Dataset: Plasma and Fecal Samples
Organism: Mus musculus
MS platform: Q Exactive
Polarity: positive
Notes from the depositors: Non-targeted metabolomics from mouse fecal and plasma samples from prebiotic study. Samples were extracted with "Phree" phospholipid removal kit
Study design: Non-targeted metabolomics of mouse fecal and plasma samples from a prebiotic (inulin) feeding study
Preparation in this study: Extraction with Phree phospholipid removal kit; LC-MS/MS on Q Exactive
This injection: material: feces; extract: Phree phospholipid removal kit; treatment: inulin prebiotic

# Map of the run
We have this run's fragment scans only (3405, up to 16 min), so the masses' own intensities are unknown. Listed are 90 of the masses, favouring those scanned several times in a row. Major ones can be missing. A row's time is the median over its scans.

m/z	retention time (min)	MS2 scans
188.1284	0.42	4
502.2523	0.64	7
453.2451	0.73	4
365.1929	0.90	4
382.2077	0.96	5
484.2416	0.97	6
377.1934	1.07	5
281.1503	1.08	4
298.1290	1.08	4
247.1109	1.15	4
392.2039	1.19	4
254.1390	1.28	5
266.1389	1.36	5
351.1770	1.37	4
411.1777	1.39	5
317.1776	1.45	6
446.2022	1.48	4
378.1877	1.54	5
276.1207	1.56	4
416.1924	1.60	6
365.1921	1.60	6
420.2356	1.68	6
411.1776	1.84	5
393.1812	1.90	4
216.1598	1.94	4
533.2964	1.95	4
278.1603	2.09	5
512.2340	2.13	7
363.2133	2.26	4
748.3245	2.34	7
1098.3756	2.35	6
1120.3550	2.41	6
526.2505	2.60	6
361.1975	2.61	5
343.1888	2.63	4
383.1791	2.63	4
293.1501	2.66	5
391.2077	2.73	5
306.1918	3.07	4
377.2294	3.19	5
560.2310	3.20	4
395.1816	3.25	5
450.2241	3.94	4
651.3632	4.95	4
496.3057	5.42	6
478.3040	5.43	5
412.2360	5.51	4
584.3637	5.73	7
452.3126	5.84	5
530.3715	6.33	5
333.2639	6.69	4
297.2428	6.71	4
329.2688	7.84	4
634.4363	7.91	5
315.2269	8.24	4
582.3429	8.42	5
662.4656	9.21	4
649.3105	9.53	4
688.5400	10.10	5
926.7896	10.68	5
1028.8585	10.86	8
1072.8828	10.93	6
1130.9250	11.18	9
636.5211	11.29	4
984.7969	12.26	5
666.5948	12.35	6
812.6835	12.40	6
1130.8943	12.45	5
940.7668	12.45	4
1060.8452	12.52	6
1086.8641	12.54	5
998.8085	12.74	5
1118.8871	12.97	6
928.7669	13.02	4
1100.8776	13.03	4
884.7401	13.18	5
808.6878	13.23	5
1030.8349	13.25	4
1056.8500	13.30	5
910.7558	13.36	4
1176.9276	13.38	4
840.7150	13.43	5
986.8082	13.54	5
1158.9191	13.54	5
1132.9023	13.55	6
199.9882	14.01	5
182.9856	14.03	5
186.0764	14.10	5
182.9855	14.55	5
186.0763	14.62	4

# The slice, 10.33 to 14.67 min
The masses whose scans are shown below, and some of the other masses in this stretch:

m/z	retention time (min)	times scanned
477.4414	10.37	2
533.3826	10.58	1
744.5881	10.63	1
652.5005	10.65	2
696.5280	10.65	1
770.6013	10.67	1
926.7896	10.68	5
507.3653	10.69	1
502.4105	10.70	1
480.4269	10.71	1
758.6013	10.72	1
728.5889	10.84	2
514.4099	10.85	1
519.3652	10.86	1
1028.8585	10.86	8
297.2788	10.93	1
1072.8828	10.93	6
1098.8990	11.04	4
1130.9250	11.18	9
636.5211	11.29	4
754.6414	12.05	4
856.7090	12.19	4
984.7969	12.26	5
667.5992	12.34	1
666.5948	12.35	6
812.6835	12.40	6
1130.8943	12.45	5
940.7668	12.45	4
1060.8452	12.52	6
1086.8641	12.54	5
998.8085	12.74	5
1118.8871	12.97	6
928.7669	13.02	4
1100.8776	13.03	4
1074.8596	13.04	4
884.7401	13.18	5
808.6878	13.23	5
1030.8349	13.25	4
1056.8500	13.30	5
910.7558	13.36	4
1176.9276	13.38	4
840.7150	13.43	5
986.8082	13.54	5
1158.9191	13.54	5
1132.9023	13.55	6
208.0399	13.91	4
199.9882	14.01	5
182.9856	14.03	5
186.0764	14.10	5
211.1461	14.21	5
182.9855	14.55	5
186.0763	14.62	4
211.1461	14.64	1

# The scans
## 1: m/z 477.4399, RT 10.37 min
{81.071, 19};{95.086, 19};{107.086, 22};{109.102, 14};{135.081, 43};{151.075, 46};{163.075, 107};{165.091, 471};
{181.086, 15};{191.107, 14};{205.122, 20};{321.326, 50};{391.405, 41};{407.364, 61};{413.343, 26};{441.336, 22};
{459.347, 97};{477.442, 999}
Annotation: Tentative formulas, best first: C30H57N2O2+, score 0.18. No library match.

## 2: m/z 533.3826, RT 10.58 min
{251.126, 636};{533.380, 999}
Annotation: Best ion formula, uncertain: C30H54NaO6+. This scan alone may not settle the call. (p = 0.56).
Assigned peaks: 251.126 C12H20NaO4+; 533.380 precursor

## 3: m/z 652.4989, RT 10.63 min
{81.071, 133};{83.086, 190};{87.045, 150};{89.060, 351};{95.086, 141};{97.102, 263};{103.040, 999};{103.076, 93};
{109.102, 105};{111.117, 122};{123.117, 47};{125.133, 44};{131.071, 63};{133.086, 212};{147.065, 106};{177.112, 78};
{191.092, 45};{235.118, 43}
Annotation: Ion C34H70NO10+, likely [M+NH4]+ of C34H66O10; structure open. (p = 0.86). Class: Carboxylic acids and derivatives.
Assigned peaks: 81.071 C6H9+; 83.086 C6H11+; 87.045 C4H7O2+; 95.086 C7H11+; 97.102 C7H13+; 103.040 C4H7O3+; 103.076 C5H11O2+; 109.102 C8H13+; 111.117 C8H15+; 123.117 C9H15+; 125.133 C9H17+; 131.071 C6H11O3+; 147.065 C6H11O4+; 191.092 C8H15O5+; 235.118 C10H19O6+
Candidates for C34H66O10 [M+NH4]+, with the chance of each: CCCCCCCCC=CCCCCCCCCOCCOCCOCCOCCOCCOCCOCCOCC(=O)O (in silico) (21%); something else (79%)

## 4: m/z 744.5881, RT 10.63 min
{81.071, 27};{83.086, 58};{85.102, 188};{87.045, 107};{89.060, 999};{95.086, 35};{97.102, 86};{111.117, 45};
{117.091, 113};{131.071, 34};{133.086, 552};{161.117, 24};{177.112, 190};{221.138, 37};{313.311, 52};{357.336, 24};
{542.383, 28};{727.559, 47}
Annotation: [M+NH4]+ of C38H78O12; a weak lead is CCCCCCCCCCCCCCCCOCCOCCOCCOCCOCCOCCOCCOCCOCCOCCOCCO or something close to it. (p = 0.62). Class: Organooxygen compounds.
Assigned peaks: 83.086 C6H11+; 85.102 C6H13+; 87.045 C4H7O2+; 89.060 C4H9O2+; 97.102 C7H13+; 111.117 C8H15+; 117.091 C6H13O2+; 133.086 C6H13O3+; 177.112 C8H17O4+; 313.311 C20H41O2+; 727.559 C38H79O12+ (NH3 lost)

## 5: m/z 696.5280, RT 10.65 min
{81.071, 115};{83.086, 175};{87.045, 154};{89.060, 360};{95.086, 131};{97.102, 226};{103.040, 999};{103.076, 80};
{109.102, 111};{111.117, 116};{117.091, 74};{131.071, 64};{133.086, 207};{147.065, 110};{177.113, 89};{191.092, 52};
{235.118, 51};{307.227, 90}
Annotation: Ion C36H74NO11+, likely [M+NH4]+ of C36H70O11; structure open. (p = 0.97). Class: Carboxylic acids and derivatives.
Assigned peaks: 81.071 C6H9+; 83.086 C6H11+; 87.045 C4H7O2+; 89.060 C4H9O2+; 95.086 C7H11+; 97.102 C7H13+; 103.040 C4H7O3+; 103.076 C5H11O2+; 109.102 C8H13+; 111.117 C8H15+; 117.091 C6H13O2+; 131.071 C6H11O3+; 133.086 C6H13O3+; 147.065 C6H11O4+; 177.113 C8H17O4+; 191.092 C8H15O5+; 235.118 C10H19O6+; 307.227 C19H31O3+
Candidates for C36H70O11 [M+NH4]+, with the chance of each: CCCCCCCCC=CCCCCCCCCOCCOCCOCCOCCOCCOCCOCCOCCOCC(=O)O (in silico) (17%); something else (83%)

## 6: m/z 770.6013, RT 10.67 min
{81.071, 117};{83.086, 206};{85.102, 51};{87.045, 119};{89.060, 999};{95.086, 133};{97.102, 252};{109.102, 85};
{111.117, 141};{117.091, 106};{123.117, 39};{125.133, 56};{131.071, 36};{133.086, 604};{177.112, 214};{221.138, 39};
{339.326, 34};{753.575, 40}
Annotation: Ion C40H84NO12+, likely [M+NH4]+ of C40H80O12; structure open. (p = 0.98). Class: Organooxygen compounds.
Assigned peaks: 81.071 C6H9+; 83.086 C6H11+; 85.102 C6H13+; 87.045 C4H7O2+; 89.060 C4H9O2+; 95.086 C7H11+; 97.102 C7H13+; 109.102 C8H13+; 111.117 C8H15+; 117.091 C6H13O2+; 125.133 C9H17+; 133.086 C6H13O3+; 177.112 C8H17O4+
Candidates for C40H80O12 [M+NH4]+, with the chance of each: CCCCCCCCC=CCCCCCCCCOCCOCCOCCOCCOCCOCCOCCOCCOCCOCCOCCO (in silico) (20%); something else (80%)

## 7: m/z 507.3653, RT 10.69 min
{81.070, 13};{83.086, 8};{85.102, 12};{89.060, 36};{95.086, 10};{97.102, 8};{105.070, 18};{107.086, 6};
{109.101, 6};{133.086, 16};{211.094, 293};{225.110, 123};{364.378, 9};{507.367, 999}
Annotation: Ion C28H52NaO6+, likely [M+Na]+ of C28H52O6; structure open. (p = 0.91). Class: Fatty Acyls. Another ion of the same compound would help confirm this.
Assigned peaks: 81.070 C6H9+; 85.102 C6H13+; 105.070 C8H9+; 211.094 C9H16NaO4+; 225.110 C10H18NaO4+; 507.367 precursor

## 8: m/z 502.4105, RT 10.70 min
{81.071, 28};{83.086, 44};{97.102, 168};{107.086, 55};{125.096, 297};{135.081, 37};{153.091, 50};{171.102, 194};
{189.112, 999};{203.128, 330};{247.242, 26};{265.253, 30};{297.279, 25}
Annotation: Comes out with scan 7, and together they fit one molecule, C28H52O6, as [M+Na]+ there and [M+NH4]+ here. So this ion is probably C28H56NO6+.
Assigned peaks: 83.086 C6H11+; 97.102 C7H13+; 107.086 C8H11+; 125.096 C8H13O+; 153.091 C9H13O2+; 171.102 C9H15O3+; 189.112 C9H17O4+; 203.128 C10H19O4+

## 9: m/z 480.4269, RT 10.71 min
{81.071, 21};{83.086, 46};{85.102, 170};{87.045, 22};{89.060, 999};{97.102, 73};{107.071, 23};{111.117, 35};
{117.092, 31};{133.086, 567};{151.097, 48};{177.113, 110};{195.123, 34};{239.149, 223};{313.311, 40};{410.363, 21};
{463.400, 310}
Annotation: [M+NH4]+ of C26H54O6; a weak lead is 2-[2-[2-[2-(2-hexadecoxyethoxy)ethoxy]ethoxy]ethoxy]ethanol, CCCCCCCCCCCCCCCCOCCOCCOCCOCCOCCO or something close to it. (p = 0.69). Class: Organooxygen compounds.
Assigned peaks: 83.086 C6H11+; 85.102 C6H13+; 97.102 C7H13+; 151.097 C6H15O4+; 239.149 C10H23O6+; 463.400 C26H55O6+ (NH3 lost)

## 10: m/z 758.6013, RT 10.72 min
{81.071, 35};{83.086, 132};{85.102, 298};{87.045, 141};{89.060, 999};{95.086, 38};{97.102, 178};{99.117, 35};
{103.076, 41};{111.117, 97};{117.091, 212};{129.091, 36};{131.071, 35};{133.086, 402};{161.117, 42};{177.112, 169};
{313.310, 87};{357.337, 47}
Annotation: Ion C39H84NO12+, likely [M+NH4]+ of C39H80O12; structure open. (p = 0.95). Class: Organooxygen compounds.
Assigned peaks: 83.086 C6H11+; 85.102 C6H13+; 87.045 C4H7O2+; 89.060 C4H9O2+; 97.102 C7H13+; 103.076 C5H11O2+; 111.117 C8H15+; 117.091 C6H13O2+; 133.086 C6H13O3+; 161.117 C8H17O3+; 177.112 C8H17O4+; 313.310 C20H41O2+; 357.337 C22H45O3+
Candidates for C39H80O12 [M+NH4]+, with the chance of each: CCCCCCCCCCCCOCC(C)OCC(C)OCC(C)OCC(C)OCC(C)OCCOCCOCCOCCOCCOCCO (8%); CCCCCCCCCCCCCCCCCOCCOCCOCCOCCOCCOCCOCCOCCOCCOCCOCCO (4%); something else (88%)

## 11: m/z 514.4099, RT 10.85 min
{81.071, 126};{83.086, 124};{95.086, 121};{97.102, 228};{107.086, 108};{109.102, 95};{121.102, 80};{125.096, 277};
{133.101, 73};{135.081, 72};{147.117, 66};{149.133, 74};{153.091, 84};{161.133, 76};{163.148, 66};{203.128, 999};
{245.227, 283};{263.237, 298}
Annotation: Composition C29H56NO6+; not identified further. (p = 0.99). Class: Fatty Acyls.
Assigned peaks: 81.071 C6H9+; 83.086 C6H11+; 95.086 C7H11+; 97.102 C7H13+; 107.086 C8H11+; 109.102 C8H13+; 121.102 C9H13+; 125.096 C8H13O+; 133.101 C10H13+; 135.081 C9H11O+; 147.117 C11H15+; 149.133 C11H17+; 153.091 C9H13O2+; 161.133 C12H17+; 163.148 C12H19+; 203.128 C10H19O4+; 245.227 C18H29+; 263.237 C18H31O+

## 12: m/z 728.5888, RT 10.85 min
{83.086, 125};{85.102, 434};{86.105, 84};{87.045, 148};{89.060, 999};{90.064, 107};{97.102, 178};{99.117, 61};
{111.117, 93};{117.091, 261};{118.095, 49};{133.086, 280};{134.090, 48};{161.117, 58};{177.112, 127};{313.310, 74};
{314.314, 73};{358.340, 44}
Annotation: Ion C38H82NO11+, likely [M+NH4]+ of C38H78O11; structure open. (p = 0.95). Class: Organooxygen compounds.
Assigned peaks: 83.086 C6H11+; 85.102 C6H13+; 87.045 C4H7O2+; 97.102 C7H13+; 99.117 C7H15+; 111.117 C8H15+; 117.091 C6H13O2+; 161.117 C8H17O3+; 313.310 C20H41O2+
Candidates for C38H78O11 [M+NH4]+, with the chance of each: CCCCCCCCCCCCCCCCCCOCCOCCOCCOCCOCCOCCOCCOCCOCCOCCO (52%); something else (48%)

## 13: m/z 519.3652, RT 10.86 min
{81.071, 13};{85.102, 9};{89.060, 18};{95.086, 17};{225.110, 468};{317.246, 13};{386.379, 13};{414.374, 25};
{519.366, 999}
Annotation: Ion C29H52NaO6+, likely [M+Na]+ of C29H52O6; structure open. (p = 0.92). Class: Fatty Acyls.
Assigned peaks: 225.110 C10H18NaO4+; 519.366 precursor

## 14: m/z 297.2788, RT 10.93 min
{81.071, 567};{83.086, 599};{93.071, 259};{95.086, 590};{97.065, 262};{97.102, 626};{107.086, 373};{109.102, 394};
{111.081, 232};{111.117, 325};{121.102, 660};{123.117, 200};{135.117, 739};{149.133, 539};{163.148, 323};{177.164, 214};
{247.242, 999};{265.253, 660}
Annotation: Ion C19H37O2+, likely [M+H]+ of C19H36O2; structure open. (p = 0.84). Class: Fatty Acyls.
Assigned peaks: 81.071 C6H9+; 83.086 C6H11+; 93.071 C7H9+; 95.086 C7H11+; 97.065 C6H9O+; 97.102 C7H13+; 107.086 C8H11+; 109.102 C8H13+ (C11H24O2 lost); 111.081 C7H11O+ (C12H26O lost); 111.117 C8H15+ (C11H22O2 lost); 121.102 C9H13+; 123.117 C9H15+ (C10H22O2 lost); 135.117 C10H15+; 149.133 C11H17+; 163.148 C12H19+; 247.242 C18H31+; 265.253 C18H33O+ (CH4O lost)

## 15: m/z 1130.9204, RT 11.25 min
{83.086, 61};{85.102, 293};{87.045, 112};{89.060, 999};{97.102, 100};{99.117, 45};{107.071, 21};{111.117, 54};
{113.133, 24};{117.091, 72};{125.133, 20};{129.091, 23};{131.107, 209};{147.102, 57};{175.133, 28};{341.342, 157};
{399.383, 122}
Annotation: By mass alone: 131.107 C7H15O2+, 117.091 C6H13O2+, 111.117 C8H15+, 97.102 C7H13+, 89.060 C4H9O2+, 87.045 C4H7O2+, 85.102 C6H13+, 83.086 C6H11+. Possible markers: 89.060 (polyethylene glycol unit). No formula scored well. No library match.

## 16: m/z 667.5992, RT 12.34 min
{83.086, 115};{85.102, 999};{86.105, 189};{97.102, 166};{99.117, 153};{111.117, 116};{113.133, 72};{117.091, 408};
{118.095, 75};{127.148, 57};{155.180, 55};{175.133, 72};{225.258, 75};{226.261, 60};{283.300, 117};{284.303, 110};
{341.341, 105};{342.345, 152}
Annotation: By mass alone: 155.180 C11H23+, 127.148 C9H19+, 117.091 C6H13O2+, 113.133 C8H17+, 111.117 C8H15+, 99.117 C7H15+, 97.102 C7H13+, 85.102 C6H13+, 83.086 C6H11+. Tentative formulas, best first: C40H79N2O5+, score 0.44. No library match.

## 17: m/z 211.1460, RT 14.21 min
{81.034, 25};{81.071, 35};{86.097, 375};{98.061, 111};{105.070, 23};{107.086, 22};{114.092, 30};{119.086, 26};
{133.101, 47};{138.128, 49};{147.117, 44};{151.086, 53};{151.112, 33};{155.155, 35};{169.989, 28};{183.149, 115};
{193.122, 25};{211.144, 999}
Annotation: Ion C11H19N2O2+, likely [M+H]+ of C11H18N2O2; structure open. (p = 0.81). Class: Carboxylic acids and derivatives.
Assigned peaks: 81.034 C5H5O+ (C6H14N2O lost); 81.071 C6H9+ (C5H10N2O2 lost); 86.097 C5H12N+ (C6H7NO2 lost); 98.061 C5H8NO+ (C6H11NO lost); 105.070 C8H9+ (C3H10N2O2 lost); 107.086 C8H11+ (C3H8N2O2 lost); 114.092 C6H12NO+ (C5H7NO lost); 119.086 C9H11+ (C2H8N2O2 lost); 133.101 C10H13+ (CH6N2O2 lost); 138.128 C9H16N+ (C2H3NO2 lost); 151.086 C8H11N2O+ (C3H8O lost); 151.112 C10H15O+ (CH4N2O lost); 155.155 C9H19N2+ (C2O2 lost); 183.149 C10H19N2O+ (CO lost); 211.144 precursor

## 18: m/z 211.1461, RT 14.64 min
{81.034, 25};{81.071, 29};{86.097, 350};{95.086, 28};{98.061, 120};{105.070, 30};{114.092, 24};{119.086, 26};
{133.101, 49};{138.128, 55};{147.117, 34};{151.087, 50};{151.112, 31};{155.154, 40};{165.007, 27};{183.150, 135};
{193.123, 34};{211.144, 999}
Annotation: Ion C11H19N2O2+, likely [M+H]+ of C11H18N2O2; structure open. (p = 0.81). Class: Carboxylic acids and derivatives.
Assigned peaks: 81.034 C5H5O+ (C6H14N2O lost); 81.071 C6H9+ (C5H10N2O2 lost); 86.097 C5H12N+ (C6H7NO2 lost); 95.086 C7H11+ (C4H8N2O2 lost); 98.061 C5H8NO+ (C6H11NO lost); 105.070 C8H9+ (C3H10N2O2 lost); 114.092 C6H12NO+ (C5H7NO lost); 119.086 C9H11+ (C2H8N2O2 lost); 133.101 C10H13+ (CH6N2O2 lost); 138.128 C9H16N+ (C2H3NO2 lost); 151.087 C8H11N2O+ (C3H8O lost); 151.112 C10H15O+ (CH4N2O lost); 155.154 C9H19N2+ (C2O2 lost); 183.150 C10H19N2O+ (CO lost); 211.144 precursor

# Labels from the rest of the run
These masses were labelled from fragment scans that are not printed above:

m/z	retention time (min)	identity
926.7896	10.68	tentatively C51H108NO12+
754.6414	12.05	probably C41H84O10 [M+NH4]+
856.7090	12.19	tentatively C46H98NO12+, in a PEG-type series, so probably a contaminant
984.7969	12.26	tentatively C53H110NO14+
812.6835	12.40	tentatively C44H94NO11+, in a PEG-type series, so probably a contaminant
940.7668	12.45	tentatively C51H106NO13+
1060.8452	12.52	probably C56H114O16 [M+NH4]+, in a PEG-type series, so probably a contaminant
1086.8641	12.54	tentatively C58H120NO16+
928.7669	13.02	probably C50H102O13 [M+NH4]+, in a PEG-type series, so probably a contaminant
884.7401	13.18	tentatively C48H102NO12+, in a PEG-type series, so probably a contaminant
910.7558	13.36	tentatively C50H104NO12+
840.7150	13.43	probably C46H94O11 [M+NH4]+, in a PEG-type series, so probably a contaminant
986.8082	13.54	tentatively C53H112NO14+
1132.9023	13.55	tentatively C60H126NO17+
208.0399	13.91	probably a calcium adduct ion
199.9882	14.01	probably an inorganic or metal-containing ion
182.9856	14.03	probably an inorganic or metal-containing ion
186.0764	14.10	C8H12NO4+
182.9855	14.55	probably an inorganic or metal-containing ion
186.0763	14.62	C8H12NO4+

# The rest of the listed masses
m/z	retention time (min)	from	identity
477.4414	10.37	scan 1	unassigned
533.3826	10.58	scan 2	tentatively C30H54NaO6+
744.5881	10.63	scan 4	tentatively CCCCCCCCCCCCCCCCOCCOCCOCCOCCOCCOCCOCCOCCOCCOCCOCCO or an isomer, C38H78O12 [M+NH4]+, usually a lab contaminant
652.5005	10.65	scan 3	probably C34H66O10 [M+NH4]+
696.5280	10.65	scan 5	probably C36H70O11 [M+NH4]+
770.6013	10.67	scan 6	probably C40H80O12 [M+NH4]+
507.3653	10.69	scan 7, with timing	probably C28H52O6 [M+Na]+, though it may just be [M+2Na-H]+ of the molecule that gives 480.4269 (C26H54O6), usually a lab contaminant
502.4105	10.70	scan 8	probably C28H52O6 [M+NH4]+
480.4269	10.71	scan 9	tentatively 2-[2-[2-[2-(2-hexadecoxyethoxy)ethoxy]ethoxy]ethoxy]ethanol or an isomer, C26H54O6 [M+NH4]+, usually a lab contaminant
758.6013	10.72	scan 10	probably C39H80O12 [M+NH4]+
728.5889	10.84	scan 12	probably C38H78O11 [M+NH4]+
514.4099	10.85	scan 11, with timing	probably [M+NH4]+ of the molecule that gives 519.3652 (C29H52O6)
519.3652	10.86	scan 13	probably C29H52O6 [M+Na]+
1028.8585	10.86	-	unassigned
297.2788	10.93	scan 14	probably C19H36O2 [M+H]+
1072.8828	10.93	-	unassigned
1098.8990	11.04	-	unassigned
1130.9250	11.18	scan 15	unassigned
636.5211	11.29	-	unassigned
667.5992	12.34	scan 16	unassigned
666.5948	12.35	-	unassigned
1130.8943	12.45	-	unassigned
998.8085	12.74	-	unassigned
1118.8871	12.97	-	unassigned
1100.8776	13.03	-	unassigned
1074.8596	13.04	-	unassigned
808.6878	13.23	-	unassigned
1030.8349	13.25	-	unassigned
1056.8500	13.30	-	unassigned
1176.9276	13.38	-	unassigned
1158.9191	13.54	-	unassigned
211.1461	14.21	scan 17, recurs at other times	probably C11H18N2O2 [M+H]+ (perhaps background, or a peak's tail)
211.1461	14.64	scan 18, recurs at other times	probably C11H18N2O2 [M+H]+ (perhaps background, or a peak's tail)

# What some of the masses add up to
- At 10.86 min, 2 masses probably come from one molecule, C29H52O6: 519.3652 [M+Na]+ and 514.4099 [M+NH4]+.